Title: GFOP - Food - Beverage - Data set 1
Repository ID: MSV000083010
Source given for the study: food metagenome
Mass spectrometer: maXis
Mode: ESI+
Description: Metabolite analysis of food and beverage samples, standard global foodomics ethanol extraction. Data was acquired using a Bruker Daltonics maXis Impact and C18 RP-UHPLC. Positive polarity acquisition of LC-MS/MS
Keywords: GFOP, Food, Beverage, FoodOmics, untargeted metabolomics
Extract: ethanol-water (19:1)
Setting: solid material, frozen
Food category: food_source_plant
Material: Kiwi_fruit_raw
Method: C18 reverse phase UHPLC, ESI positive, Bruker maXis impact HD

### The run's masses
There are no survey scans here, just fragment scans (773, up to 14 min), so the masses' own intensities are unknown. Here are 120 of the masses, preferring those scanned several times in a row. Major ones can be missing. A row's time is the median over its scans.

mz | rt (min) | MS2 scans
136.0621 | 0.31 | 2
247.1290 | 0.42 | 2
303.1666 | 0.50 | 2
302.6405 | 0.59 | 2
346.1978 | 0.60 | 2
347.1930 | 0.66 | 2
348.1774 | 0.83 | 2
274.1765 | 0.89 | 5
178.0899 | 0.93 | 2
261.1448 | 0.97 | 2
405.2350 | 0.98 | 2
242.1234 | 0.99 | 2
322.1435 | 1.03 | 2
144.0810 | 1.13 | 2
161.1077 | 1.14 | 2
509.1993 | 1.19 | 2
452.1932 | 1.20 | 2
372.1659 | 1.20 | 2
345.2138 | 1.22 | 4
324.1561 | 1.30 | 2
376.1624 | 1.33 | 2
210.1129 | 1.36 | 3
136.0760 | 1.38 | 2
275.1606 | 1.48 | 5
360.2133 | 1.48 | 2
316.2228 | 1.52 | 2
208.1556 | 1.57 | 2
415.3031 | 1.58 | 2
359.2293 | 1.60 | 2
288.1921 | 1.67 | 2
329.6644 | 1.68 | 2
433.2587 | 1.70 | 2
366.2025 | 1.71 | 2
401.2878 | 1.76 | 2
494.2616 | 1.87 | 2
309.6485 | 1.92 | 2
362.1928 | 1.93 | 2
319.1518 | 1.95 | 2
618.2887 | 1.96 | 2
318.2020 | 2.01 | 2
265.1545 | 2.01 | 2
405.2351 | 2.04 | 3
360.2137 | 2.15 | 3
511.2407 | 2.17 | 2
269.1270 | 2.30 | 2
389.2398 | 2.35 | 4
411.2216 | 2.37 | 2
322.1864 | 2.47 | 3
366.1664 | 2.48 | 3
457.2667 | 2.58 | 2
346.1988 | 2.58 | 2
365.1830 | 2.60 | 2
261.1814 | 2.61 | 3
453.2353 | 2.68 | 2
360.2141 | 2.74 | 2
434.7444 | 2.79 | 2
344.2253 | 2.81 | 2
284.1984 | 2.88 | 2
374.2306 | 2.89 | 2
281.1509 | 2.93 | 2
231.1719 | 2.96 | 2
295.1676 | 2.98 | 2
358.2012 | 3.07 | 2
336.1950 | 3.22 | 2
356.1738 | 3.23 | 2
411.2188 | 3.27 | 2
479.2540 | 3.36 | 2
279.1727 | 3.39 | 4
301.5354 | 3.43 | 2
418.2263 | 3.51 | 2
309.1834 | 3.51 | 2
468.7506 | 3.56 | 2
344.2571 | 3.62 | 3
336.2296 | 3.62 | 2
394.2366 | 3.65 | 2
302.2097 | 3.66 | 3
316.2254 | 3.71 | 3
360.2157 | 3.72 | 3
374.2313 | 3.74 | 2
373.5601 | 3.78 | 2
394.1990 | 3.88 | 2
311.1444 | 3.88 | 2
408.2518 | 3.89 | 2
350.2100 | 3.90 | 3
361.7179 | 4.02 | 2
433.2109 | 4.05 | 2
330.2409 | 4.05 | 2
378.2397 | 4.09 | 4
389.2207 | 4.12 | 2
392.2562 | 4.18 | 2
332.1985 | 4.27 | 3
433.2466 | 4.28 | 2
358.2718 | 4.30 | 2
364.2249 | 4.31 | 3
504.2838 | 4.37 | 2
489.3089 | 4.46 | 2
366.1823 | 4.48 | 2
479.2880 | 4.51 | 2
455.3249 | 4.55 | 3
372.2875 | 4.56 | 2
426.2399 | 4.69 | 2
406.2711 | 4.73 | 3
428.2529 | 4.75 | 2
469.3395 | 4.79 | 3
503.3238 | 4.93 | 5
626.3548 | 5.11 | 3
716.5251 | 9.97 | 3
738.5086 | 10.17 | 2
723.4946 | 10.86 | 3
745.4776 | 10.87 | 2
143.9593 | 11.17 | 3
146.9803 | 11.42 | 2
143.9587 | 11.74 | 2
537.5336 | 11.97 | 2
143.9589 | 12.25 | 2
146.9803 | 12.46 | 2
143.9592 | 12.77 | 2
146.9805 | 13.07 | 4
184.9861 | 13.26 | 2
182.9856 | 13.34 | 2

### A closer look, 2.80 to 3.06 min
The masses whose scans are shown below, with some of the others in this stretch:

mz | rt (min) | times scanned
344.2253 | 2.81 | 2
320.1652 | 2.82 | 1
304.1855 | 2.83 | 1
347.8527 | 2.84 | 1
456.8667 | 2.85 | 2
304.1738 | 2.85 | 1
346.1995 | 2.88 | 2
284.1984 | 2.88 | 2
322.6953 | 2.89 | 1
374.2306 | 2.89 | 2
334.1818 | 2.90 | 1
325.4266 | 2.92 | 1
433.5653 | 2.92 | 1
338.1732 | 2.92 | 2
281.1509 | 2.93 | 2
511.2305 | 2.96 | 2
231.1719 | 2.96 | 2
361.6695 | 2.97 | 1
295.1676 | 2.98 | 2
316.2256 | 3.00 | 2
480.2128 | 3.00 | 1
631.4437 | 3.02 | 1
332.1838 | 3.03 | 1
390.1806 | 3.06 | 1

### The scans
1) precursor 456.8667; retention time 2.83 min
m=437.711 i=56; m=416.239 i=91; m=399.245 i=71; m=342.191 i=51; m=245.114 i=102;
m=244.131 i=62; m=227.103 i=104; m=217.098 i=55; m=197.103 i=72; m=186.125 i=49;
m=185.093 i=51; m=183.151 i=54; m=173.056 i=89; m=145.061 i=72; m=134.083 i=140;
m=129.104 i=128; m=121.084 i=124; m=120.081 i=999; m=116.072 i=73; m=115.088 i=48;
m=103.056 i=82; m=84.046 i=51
By mass alone: 173.056 C6H9N2O4+, 145.061 C5H9N2O3+, 134.083 C5H12NO3+, 116.072 C5H10NO2+. No confident formula. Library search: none.

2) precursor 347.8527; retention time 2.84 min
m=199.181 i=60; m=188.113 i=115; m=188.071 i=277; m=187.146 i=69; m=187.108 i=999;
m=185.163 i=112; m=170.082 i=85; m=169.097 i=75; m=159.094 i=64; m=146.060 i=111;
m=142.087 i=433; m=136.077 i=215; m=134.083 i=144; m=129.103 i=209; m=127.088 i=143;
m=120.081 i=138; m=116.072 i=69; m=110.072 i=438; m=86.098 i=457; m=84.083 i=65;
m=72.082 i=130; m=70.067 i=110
No confident formula. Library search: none.

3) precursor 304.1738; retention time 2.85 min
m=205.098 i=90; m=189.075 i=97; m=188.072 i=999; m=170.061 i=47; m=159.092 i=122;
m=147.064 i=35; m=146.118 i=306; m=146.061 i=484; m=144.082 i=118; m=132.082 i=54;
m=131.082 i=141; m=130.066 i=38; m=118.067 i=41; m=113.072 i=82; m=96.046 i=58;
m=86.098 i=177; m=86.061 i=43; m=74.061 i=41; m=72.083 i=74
By mass alone: 144.082 C10H10N+, 132.082 C9H10N+, 113.072 C5H9N2O+, 96.046 C5H6NO+, 86.098 C5H12N+. No confident formula. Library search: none.

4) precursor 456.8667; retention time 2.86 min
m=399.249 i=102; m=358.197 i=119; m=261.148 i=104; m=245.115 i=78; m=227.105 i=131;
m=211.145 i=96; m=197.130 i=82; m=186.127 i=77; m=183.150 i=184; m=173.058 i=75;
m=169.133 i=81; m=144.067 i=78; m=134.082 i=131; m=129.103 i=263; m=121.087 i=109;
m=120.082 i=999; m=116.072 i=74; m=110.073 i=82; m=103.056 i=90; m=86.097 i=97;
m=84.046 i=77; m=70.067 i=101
By mass alone: 134.082 C5H12NO3+, 116.072 C5H10NO2+, 86.097 C5H12N+, 84.046 C4H6NO+. No confident formula. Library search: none.

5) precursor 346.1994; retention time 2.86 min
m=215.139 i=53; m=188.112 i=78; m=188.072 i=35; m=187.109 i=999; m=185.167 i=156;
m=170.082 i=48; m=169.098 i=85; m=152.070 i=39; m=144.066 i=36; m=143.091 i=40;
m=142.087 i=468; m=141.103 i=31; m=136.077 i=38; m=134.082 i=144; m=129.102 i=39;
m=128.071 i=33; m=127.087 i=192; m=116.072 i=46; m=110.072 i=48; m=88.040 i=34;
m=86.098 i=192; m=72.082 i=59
Tentatively Asp-Val-Leu, CC(C)CC(NC(=O)C(NC(=O)C(N)CC(=O)O)C(C)C)C(=O)O or a related isomer (C15H27N3O6, [M+H]+). Likely class: Polypeptides.
Chance of each structure for C15H27N3O6 [M+H]+:
  Asp-Val-Leu, CC(C)CC(NC(=O)C(NC(=O)C(N)CC(=O)O)C(C)C)C(=O)O (0.17)
  Asp-Val-Ile, CCC(C)C(NC(=O)C(NC(=O)C(N)CC(=O)O)C(C)C)C(=O)O (0.08)
  something else (0.75)
Peaks:
  110.072 C5H8N3+
  116.072 C5H10NO2+
  127.087 C6H11N2O+
  134.082 C5H12NO3+
  142.087 C7H12NO2+
  169.098 C8H13N2O2+
  170.082 C8H12NO3+
  185.167 C10H21N2O+
  187.109 C8H15N2O3+
  215.139 C10H19N2O3+

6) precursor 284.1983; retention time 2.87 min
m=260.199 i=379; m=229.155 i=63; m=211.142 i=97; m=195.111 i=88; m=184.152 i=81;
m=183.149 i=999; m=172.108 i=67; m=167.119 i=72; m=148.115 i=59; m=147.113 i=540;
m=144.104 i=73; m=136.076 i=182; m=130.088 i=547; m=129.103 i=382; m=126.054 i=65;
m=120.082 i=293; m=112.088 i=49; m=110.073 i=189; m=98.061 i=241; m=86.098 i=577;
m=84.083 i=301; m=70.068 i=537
By mass alone: 172.108 C7H14N3O2+, 167.119 C9H15N2O+, 147.113 C6H15N2O2+, 98.061 C5H8NO+. No confident formula. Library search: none.

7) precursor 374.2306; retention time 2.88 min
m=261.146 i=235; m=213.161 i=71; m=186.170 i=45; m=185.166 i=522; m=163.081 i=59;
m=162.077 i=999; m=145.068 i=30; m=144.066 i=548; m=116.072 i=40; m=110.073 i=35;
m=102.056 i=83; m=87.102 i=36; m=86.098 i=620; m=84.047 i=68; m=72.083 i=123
Ion C17H32N3O6+, likely [M+H]+ of C17H31N3O6; structure open.
Peaks:
  102.056 C4H8NO2+
  144.066 C6H10NO3+
  162.077 C6H12NO4+
  185.166 C10H21N2O+
  213.161 C11H21N2O2+
  261.146 C11H21N2O5+

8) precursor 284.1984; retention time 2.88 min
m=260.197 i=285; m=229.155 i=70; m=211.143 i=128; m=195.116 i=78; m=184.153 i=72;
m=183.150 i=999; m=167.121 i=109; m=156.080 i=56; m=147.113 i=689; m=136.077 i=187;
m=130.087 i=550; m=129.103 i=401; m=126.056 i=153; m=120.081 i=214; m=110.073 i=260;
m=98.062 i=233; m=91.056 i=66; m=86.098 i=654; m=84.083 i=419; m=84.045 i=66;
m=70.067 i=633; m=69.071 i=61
By mass alone: 147.113 C6H15N2O2+, 130.087 C6H12NO2+, 126.056 C6H8NO2+, 84.045 C4H6NO+. No confident formula. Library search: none.

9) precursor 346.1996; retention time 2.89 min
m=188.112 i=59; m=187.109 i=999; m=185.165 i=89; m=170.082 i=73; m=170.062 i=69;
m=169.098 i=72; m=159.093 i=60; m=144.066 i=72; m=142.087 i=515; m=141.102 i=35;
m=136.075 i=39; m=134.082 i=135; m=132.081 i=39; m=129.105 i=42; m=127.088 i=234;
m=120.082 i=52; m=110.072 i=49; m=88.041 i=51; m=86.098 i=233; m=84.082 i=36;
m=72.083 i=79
Tentatively Asp-Val-Leu, CC(C)CC(NC(=O)C(NC(=O)C(N)CC(=O)O)C(C)C)C(=O)O or a related isomer (C15H27N3O6, [M+H]+).
Chance of each structure for C15H27N3O6 [M+H]+:
  Asp-Val-Leu, CC(C)CC(NC(=O)C(NC(=O)C(N)CC(=O)O)C(C)C)C(=O)O (0.17)
  Asp-Val-Ile, CCC(C)C(NC(=O)C(NC(=O)C(N)CC(=O)O)C(C)C)C(=O)O (0.08)
  something else (0.75)
Peaks:
  110.072 C5H8N3+
  127.088 C6H11N2O+
  134.082 C5H12NO3+
  142.087 C7H12NO2+
  144.066 C6H10NO3+
  159.093 C10H11N2+
  169.098 C8H13N2O2+
  170.062 C11H8NO+
  170.082 C8H12NO3+
  185.165 C10H21N2O+
  187.109 C8H15N2O3+

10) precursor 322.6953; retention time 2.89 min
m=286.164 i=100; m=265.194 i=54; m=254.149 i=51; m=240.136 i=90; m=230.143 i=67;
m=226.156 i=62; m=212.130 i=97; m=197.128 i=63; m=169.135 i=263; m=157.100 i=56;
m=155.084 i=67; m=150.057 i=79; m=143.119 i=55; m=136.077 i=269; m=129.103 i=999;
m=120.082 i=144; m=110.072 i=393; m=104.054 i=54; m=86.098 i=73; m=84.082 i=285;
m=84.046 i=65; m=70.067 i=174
By mass alone: 84.082 C5H10N+. No confident formula. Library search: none.

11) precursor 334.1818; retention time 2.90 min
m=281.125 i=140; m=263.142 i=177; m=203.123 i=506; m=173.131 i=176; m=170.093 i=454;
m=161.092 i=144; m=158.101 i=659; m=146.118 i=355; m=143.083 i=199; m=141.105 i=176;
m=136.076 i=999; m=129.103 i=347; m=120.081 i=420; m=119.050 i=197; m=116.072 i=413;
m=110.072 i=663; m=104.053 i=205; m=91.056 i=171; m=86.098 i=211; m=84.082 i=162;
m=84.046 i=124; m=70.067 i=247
By mass alone: 161.092 C6H13N2O3+, 116.072 C5H10NO2+, 86.098 C5H12N+, 84.082 C5H10N+. No confident formula. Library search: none.

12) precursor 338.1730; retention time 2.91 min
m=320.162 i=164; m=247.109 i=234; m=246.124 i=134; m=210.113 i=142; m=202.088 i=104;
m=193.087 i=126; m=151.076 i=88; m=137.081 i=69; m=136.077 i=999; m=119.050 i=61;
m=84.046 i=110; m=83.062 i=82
Ion C16H24N3O5+, likely [M+H]+ of C16H23N3O5; structure open. Likely class: Carboxylic acids and derivatives.
Chance of each structure for C16H23N3O5 [M+H]+:
  CCOC(=O)C(Cc1ccc(O)cc1)NC(=O)C(N)CCC(N)=O (in silico) (0.19)
  something else (0.81)
Peaks:
  119.050 C8H7O+
  151.076 C9H11O2+
  193.087 C11H13O3+
  202.088 C12H12NO2+
  210.113 C11H16NO3+
  246.124 C13H16N3O2+
  247.109 C13H15N2O3+
  320.162 C16H22N3O4+

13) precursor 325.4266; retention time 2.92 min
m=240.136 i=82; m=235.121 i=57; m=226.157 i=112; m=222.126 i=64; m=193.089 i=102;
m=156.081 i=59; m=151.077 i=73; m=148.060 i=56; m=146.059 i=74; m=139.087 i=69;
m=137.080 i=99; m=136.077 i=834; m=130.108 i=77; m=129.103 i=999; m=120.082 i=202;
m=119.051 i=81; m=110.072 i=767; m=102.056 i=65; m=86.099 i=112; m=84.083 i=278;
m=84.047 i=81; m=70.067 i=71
By mass alone: 102.056 C4H8NO2+. No confident formula. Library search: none.

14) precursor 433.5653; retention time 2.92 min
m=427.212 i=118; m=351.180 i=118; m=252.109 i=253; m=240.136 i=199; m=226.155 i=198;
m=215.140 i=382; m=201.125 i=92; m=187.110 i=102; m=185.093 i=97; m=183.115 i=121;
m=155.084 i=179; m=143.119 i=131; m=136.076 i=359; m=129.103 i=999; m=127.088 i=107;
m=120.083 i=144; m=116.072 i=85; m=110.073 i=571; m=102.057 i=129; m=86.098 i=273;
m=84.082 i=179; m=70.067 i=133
By mass alone: 143.119 C7H15N2O+, 127.088 C6H11N2O+, 116.072 C5H10NO2+. No confident formula. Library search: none.

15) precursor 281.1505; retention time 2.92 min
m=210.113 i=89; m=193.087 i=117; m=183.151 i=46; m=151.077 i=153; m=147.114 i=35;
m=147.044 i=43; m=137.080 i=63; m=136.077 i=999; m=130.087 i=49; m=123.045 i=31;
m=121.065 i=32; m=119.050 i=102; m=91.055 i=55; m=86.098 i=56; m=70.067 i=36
[M+H]+ of C14H20N2O4. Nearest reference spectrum Tyrosyl-Valine, CC(C)C(NC(=O)C(N)Cc1ccc(O)cc1)C(=O)O; the fit is partial, so an isomer is as likely.
Peaks:
  91.055 C7H7+
  119.050 C8H7O+
  121.065 C8H9O+
  147.114 C6H15N2O2+

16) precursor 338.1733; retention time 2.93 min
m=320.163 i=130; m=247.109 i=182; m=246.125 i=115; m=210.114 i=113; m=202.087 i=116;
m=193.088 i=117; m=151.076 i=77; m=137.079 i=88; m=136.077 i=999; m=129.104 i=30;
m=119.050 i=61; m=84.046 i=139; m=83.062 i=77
Ion C16H24N3O5+, likely [M+H]+ of C16H23N3O5; structure open. Likely class: Carboxylic acids and derivatives.
Chance of each structure for C16H23N3O5 [M+H]+:
  CCOC(=O)C(Cc1ccc(O)cc1)NC(=O)C(N)CCC(N)=O (in silico) (0.19)
  something else (0.81)
Peaks:
  119.050 C8H7O+
  151.076 C9H11O2+
  193.088 C11H13O3+
  202.087 C12H12NO2+
  210.114 C11H16NO3+
  246.125 C13H16N3O2+
  247.109 C13H15N2O3+
  320.163 C16H22N3O4+

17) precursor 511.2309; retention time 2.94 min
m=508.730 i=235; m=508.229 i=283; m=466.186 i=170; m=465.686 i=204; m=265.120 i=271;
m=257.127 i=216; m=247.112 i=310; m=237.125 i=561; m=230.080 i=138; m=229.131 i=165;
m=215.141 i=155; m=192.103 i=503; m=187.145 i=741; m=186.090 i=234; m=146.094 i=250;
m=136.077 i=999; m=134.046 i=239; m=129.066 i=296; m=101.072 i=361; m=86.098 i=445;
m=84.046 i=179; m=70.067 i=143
By mass alone: 129.066 C5H9N2O2+. No confident formula. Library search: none.

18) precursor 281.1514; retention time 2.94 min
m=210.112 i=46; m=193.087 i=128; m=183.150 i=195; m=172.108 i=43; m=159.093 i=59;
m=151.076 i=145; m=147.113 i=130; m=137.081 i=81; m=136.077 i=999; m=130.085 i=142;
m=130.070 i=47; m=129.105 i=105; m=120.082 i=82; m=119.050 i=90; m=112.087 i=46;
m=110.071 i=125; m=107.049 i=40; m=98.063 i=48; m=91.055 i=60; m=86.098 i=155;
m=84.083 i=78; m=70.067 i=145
Ion C14H21N2O4+, likely [M+H]+ of C14H20N2O4; structure open. Likely class: Carboxylic acids and derivatives.
Chance of each structure for C14H20N2O4 [M+H]+:
  Tyrosyl-Valine, CC(C)C(NC(=O)C(N)Cc1ccc(O)cc1)C(=O)O (0.13)
  CCCC(NC(=O)C(N)Cc1ccc(O)cc1)C(=O)O (in silico) (0.04)
  something else (0.83)
Peaks:
  91.055 C7H7+
  119.050 C8H7O+
  147.113 C6H15N2O2+
  151.076 C9H11O2+
  159.093 C10H11N2+
  183.150 C10H19N2O+
  193.087 C11H13O3+
  210.112 C11H16NO3+

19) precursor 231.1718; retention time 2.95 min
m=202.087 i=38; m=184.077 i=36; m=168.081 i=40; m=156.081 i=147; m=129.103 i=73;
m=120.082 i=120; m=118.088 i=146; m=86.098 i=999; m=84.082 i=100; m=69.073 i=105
Tentative composition C11H23N2O3+. The call may need more than this one scan. Much of the strong signal is not assigned to this ion.

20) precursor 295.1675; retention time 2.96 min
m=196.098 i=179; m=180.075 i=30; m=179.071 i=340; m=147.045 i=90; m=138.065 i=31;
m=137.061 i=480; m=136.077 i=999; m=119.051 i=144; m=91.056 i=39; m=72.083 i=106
Tentatively COC(=O)C(Cc1ccc(O)cc1)NC(=O)C(N)C(C)C or a related isomer (C15H22N2O4, [M+H]+). Likely class: Carboxylic acids and derivatives.
Peaks:
  137.061 C8H9O2+
  147.045 C9H7O2+
  179.071 C10H11O3+
  196.098 C10H14NO3+

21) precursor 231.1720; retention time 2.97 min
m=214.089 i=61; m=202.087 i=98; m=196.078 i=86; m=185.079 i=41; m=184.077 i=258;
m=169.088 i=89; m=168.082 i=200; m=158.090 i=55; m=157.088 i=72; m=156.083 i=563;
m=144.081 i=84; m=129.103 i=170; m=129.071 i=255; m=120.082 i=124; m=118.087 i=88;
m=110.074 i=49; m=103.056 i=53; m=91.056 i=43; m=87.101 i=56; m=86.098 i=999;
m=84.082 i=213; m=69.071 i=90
Tentative composition C11H23N2O3+. The call may need more than this one scan. Much of the strong signal is not assigned to this ion.

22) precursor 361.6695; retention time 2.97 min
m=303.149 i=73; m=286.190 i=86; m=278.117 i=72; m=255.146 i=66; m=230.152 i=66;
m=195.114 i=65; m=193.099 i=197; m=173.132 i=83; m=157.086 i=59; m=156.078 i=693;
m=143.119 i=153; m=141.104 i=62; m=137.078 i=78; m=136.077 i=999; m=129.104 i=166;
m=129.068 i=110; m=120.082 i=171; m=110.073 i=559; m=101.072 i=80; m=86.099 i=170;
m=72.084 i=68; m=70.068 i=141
By mass alone: 143.119 C7H15N2O+, 101.072 C4H9N2O+. No confident formula. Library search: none.

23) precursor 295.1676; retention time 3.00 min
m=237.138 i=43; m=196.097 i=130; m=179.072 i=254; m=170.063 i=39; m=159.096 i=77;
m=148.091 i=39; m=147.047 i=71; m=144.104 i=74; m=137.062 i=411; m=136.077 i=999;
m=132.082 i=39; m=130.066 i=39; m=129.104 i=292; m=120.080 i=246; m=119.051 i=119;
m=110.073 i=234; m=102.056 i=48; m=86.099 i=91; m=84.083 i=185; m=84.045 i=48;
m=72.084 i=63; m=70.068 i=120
Tentative composition C15H23N2O4+. Likely class: Carboxylic acids and derivatives.
Chance of each structure for C15H22N2O4 [M+H]+:
  COC(=O)C(Cc1ccc(O)cc1)NC(=O)C(N)C(C)C (0.14)
  something else (0.86)
Peaks:
  84.045 C4H6NO+
  179.072 C10H11O3+
  196.097 C10H14NO3+

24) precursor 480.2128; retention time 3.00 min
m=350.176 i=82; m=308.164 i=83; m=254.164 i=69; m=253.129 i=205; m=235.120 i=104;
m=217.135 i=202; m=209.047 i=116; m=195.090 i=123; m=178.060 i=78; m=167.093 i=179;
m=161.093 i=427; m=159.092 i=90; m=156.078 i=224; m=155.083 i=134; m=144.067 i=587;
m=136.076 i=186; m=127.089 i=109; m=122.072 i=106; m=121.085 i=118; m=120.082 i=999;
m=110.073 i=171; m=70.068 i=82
By mass alone: 159.092 C10H11N2+, 144.067 C6H10NO3+. No confident formula. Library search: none.

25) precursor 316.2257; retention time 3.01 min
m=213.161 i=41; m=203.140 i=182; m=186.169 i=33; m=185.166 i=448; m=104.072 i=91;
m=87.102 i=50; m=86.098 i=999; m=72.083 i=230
Tentative composition C15H30N3O4+. The call may need more than this one scan. Much of the strong signal is not assigned to this ion.

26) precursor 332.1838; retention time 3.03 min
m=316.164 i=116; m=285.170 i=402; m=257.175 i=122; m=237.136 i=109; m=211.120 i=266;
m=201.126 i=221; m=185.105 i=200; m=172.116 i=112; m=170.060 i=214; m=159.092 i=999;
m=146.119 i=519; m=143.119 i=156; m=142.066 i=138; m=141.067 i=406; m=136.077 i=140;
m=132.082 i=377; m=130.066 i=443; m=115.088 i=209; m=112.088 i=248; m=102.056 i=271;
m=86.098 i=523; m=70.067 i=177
By mass alone: 159.092 C10H11N2+, 143.119 C7H15N2O+, 130.066 C9H8N+, 115.088 C5H11N2O+. No confident formula. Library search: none.

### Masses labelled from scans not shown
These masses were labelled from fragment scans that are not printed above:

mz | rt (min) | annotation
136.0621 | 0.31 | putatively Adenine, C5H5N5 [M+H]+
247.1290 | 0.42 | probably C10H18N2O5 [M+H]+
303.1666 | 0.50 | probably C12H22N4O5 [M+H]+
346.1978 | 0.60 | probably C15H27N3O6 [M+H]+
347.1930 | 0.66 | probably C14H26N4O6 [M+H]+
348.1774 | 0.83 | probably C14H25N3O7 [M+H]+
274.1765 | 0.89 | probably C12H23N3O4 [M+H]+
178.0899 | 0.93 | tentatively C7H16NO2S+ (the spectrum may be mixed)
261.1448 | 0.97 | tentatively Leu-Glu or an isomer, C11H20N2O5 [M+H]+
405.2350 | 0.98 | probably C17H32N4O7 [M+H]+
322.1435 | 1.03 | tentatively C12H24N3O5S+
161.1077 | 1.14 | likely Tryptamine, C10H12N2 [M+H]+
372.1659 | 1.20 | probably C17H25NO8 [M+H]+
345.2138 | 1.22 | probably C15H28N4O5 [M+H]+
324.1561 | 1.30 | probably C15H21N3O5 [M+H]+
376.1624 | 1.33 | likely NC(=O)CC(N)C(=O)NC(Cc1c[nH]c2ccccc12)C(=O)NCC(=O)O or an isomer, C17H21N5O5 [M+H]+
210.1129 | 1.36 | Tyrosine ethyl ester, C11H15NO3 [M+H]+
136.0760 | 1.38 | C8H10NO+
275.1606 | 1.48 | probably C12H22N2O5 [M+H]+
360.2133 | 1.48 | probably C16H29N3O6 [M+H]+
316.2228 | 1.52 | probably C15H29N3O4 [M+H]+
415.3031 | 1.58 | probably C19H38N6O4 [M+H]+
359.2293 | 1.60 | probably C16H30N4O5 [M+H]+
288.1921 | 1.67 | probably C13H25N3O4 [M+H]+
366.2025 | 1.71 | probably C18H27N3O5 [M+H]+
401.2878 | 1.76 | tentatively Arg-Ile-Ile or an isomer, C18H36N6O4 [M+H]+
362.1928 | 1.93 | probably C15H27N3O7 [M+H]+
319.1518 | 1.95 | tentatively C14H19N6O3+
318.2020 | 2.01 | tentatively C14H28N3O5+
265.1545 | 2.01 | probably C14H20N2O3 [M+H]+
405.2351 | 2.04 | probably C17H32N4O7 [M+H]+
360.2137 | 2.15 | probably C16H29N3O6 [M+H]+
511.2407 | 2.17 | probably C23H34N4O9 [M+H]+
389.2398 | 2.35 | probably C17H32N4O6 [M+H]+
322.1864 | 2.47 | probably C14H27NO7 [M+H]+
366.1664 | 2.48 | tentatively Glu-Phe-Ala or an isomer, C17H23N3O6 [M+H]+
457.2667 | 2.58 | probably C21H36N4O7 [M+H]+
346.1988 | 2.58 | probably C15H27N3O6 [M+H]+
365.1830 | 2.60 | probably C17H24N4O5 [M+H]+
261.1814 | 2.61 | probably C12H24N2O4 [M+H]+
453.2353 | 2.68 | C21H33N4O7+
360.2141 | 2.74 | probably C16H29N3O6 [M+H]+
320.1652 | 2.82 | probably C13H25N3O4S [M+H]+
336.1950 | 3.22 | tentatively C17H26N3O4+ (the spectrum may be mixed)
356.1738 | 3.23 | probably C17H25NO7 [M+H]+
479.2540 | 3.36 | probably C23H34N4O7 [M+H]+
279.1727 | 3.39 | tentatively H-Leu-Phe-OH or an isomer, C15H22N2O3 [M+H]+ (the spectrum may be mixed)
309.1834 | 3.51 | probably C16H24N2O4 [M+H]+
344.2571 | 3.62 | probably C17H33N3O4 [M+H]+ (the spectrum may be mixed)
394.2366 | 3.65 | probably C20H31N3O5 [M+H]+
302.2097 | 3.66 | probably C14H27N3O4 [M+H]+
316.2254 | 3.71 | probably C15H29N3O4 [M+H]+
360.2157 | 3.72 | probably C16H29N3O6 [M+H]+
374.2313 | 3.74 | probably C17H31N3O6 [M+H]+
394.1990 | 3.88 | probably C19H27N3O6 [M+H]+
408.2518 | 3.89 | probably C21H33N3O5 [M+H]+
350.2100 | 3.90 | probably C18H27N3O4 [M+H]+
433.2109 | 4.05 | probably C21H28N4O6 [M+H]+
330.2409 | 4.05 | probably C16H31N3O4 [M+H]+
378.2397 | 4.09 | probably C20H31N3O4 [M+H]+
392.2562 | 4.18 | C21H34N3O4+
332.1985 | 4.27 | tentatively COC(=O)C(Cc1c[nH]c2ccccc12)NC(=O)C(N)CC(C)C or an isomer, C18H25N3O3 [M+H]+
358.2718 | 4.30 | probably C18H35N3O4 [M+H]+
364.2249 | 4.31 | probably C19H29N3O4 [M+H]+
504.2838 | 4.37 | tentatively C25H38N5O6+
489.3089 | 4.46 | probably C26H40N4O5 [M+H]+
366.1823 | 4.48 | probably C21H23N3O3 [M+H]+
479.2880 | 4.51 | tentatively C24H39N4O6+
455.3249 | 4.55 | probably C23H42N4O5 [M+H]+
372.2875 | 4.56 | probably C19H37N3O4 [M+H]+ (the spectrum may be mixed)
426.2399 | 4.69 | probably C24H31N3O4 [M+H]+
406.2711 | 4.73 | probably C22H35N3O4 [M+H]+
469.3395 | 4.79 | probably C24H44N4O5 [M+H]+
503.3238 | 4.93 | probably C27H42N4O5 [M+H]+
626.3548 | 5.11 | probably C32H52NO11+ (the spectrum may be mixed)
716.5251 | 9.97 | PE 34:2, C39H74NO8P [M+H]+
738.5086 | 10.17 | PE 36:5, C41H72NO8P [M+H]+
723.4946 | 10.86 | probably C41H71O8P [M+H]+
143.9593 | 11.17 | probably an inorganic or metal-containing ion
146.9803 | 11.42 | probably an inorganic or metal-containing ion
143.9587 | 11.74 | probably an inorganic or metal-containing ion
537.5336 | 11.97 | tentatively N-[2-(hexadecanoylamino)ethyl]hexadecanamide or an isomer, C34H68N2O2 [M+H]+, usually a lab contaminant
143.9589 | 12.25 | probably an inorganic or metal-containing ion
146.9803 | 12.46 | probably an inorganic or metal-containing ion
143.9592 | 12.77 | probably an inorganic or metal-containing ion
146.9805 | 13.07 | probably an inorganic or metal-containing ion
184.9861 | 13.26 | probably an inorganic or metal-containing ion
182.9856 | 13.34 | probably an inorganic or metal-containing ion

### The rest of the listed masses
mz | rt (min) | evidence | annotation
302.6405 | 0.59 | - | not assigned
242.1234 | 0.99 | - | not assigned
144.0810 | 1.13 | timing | probably [M+H-NH3]+ of the molecule that gives 161.1077 (likely Tryptamine)
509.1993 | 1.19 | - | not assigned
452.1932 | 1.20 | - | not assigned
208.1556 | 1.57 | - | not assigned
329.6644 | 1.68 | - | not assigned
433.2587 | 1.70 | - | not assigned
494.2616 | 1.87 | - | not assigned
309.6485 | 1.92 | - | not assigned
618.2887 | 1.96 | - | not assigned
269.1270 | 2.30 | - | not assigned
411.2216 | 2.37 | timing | probably [M+Na]+ of the molecule that gives 389.2398 (C17H32N4O6)
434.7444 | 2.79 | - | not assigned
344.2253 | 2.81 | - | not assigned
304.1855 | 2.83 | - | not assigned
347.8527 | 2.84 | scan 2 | not assigned
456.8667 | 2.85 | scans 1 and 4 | not assigned
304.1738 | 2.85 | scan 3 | not assigned
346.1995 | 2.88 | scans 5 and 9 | tentatively Asp-Val-Leu or an isomer, C15H27N3O6 [M+H]+
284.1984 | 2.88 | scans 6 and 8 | not assigned
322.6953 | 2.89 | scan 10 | not assigned
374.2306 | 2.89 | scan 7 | probably C17H31N3O6 [M+H]+
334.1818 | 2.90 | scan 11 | not assigned
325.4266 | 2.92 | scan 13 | not assigned
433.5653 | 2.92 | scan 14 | not assigned
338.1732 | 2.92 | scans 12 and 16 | probably C16H23N3O5 [M+H]+
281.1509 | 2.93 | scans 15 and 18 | tentatively Tyrosyl-Valine or an isomer, C14H20N2O4 [M+H]+
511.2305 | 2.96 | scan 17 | not assigned
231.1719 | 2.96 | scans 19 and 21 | tentatively C11H23N2O3+ (the spectrum may be mixed)
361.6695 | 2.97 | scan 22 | not assigned
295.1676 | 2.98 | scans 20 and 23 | tentatively COC(=O)C(Cc1ccc(O)cc1)NC(=O)C(N)C(C)C or an isomer, C15H22N2O4 [M+H]+
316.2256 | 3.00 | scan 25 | tentatively C15H30N3O4+ (the spectrum may be mixed)
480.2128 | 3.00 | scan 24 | not assigned
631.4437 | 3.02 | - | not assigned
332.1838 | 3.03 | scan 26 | not assigned
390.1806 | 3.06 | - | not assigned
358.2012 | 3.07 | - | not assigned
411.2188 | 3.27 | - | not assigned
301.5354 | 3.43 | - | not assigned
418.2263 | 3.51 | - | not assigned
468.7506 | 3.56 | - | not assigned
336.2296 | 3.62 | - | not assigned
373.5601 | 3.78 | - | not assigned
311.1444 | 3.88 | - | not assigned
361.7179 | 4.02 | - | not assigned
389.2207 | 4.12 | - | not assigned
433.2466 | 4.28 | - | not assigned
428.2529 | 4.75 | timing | probably [M+Na]+ of the molecule that gives 406.2711 (C22H35N3O4)
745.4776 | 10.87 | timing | probably [M+Na]+ of the molecule that gives 723.4946 (C41H71O8P)

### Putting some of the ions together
- At 1.14 min, 2 masses probably come from one molecule, likely Tryptamine (C10H12N2): 161.1077 [M+H]+ and 144.0810 [M+H-NH3]+.
- At 2.35 min, 2 masses probably come from one molecule, C17H32N4O6: 389.2398 [M+H]+ and 411.2216 [M+Na]+.
- At 4.73 min, 2 masses probably come from one molecule, C22H35N3O4: 406.2711 [M+H]+ and 428.2529 [M+Na]+.
- At 10.86 min, 2 masses probably come from one molecule, C41H71O8P: 723.4946 [M+H]+ and 745.4776 [M+Na]+.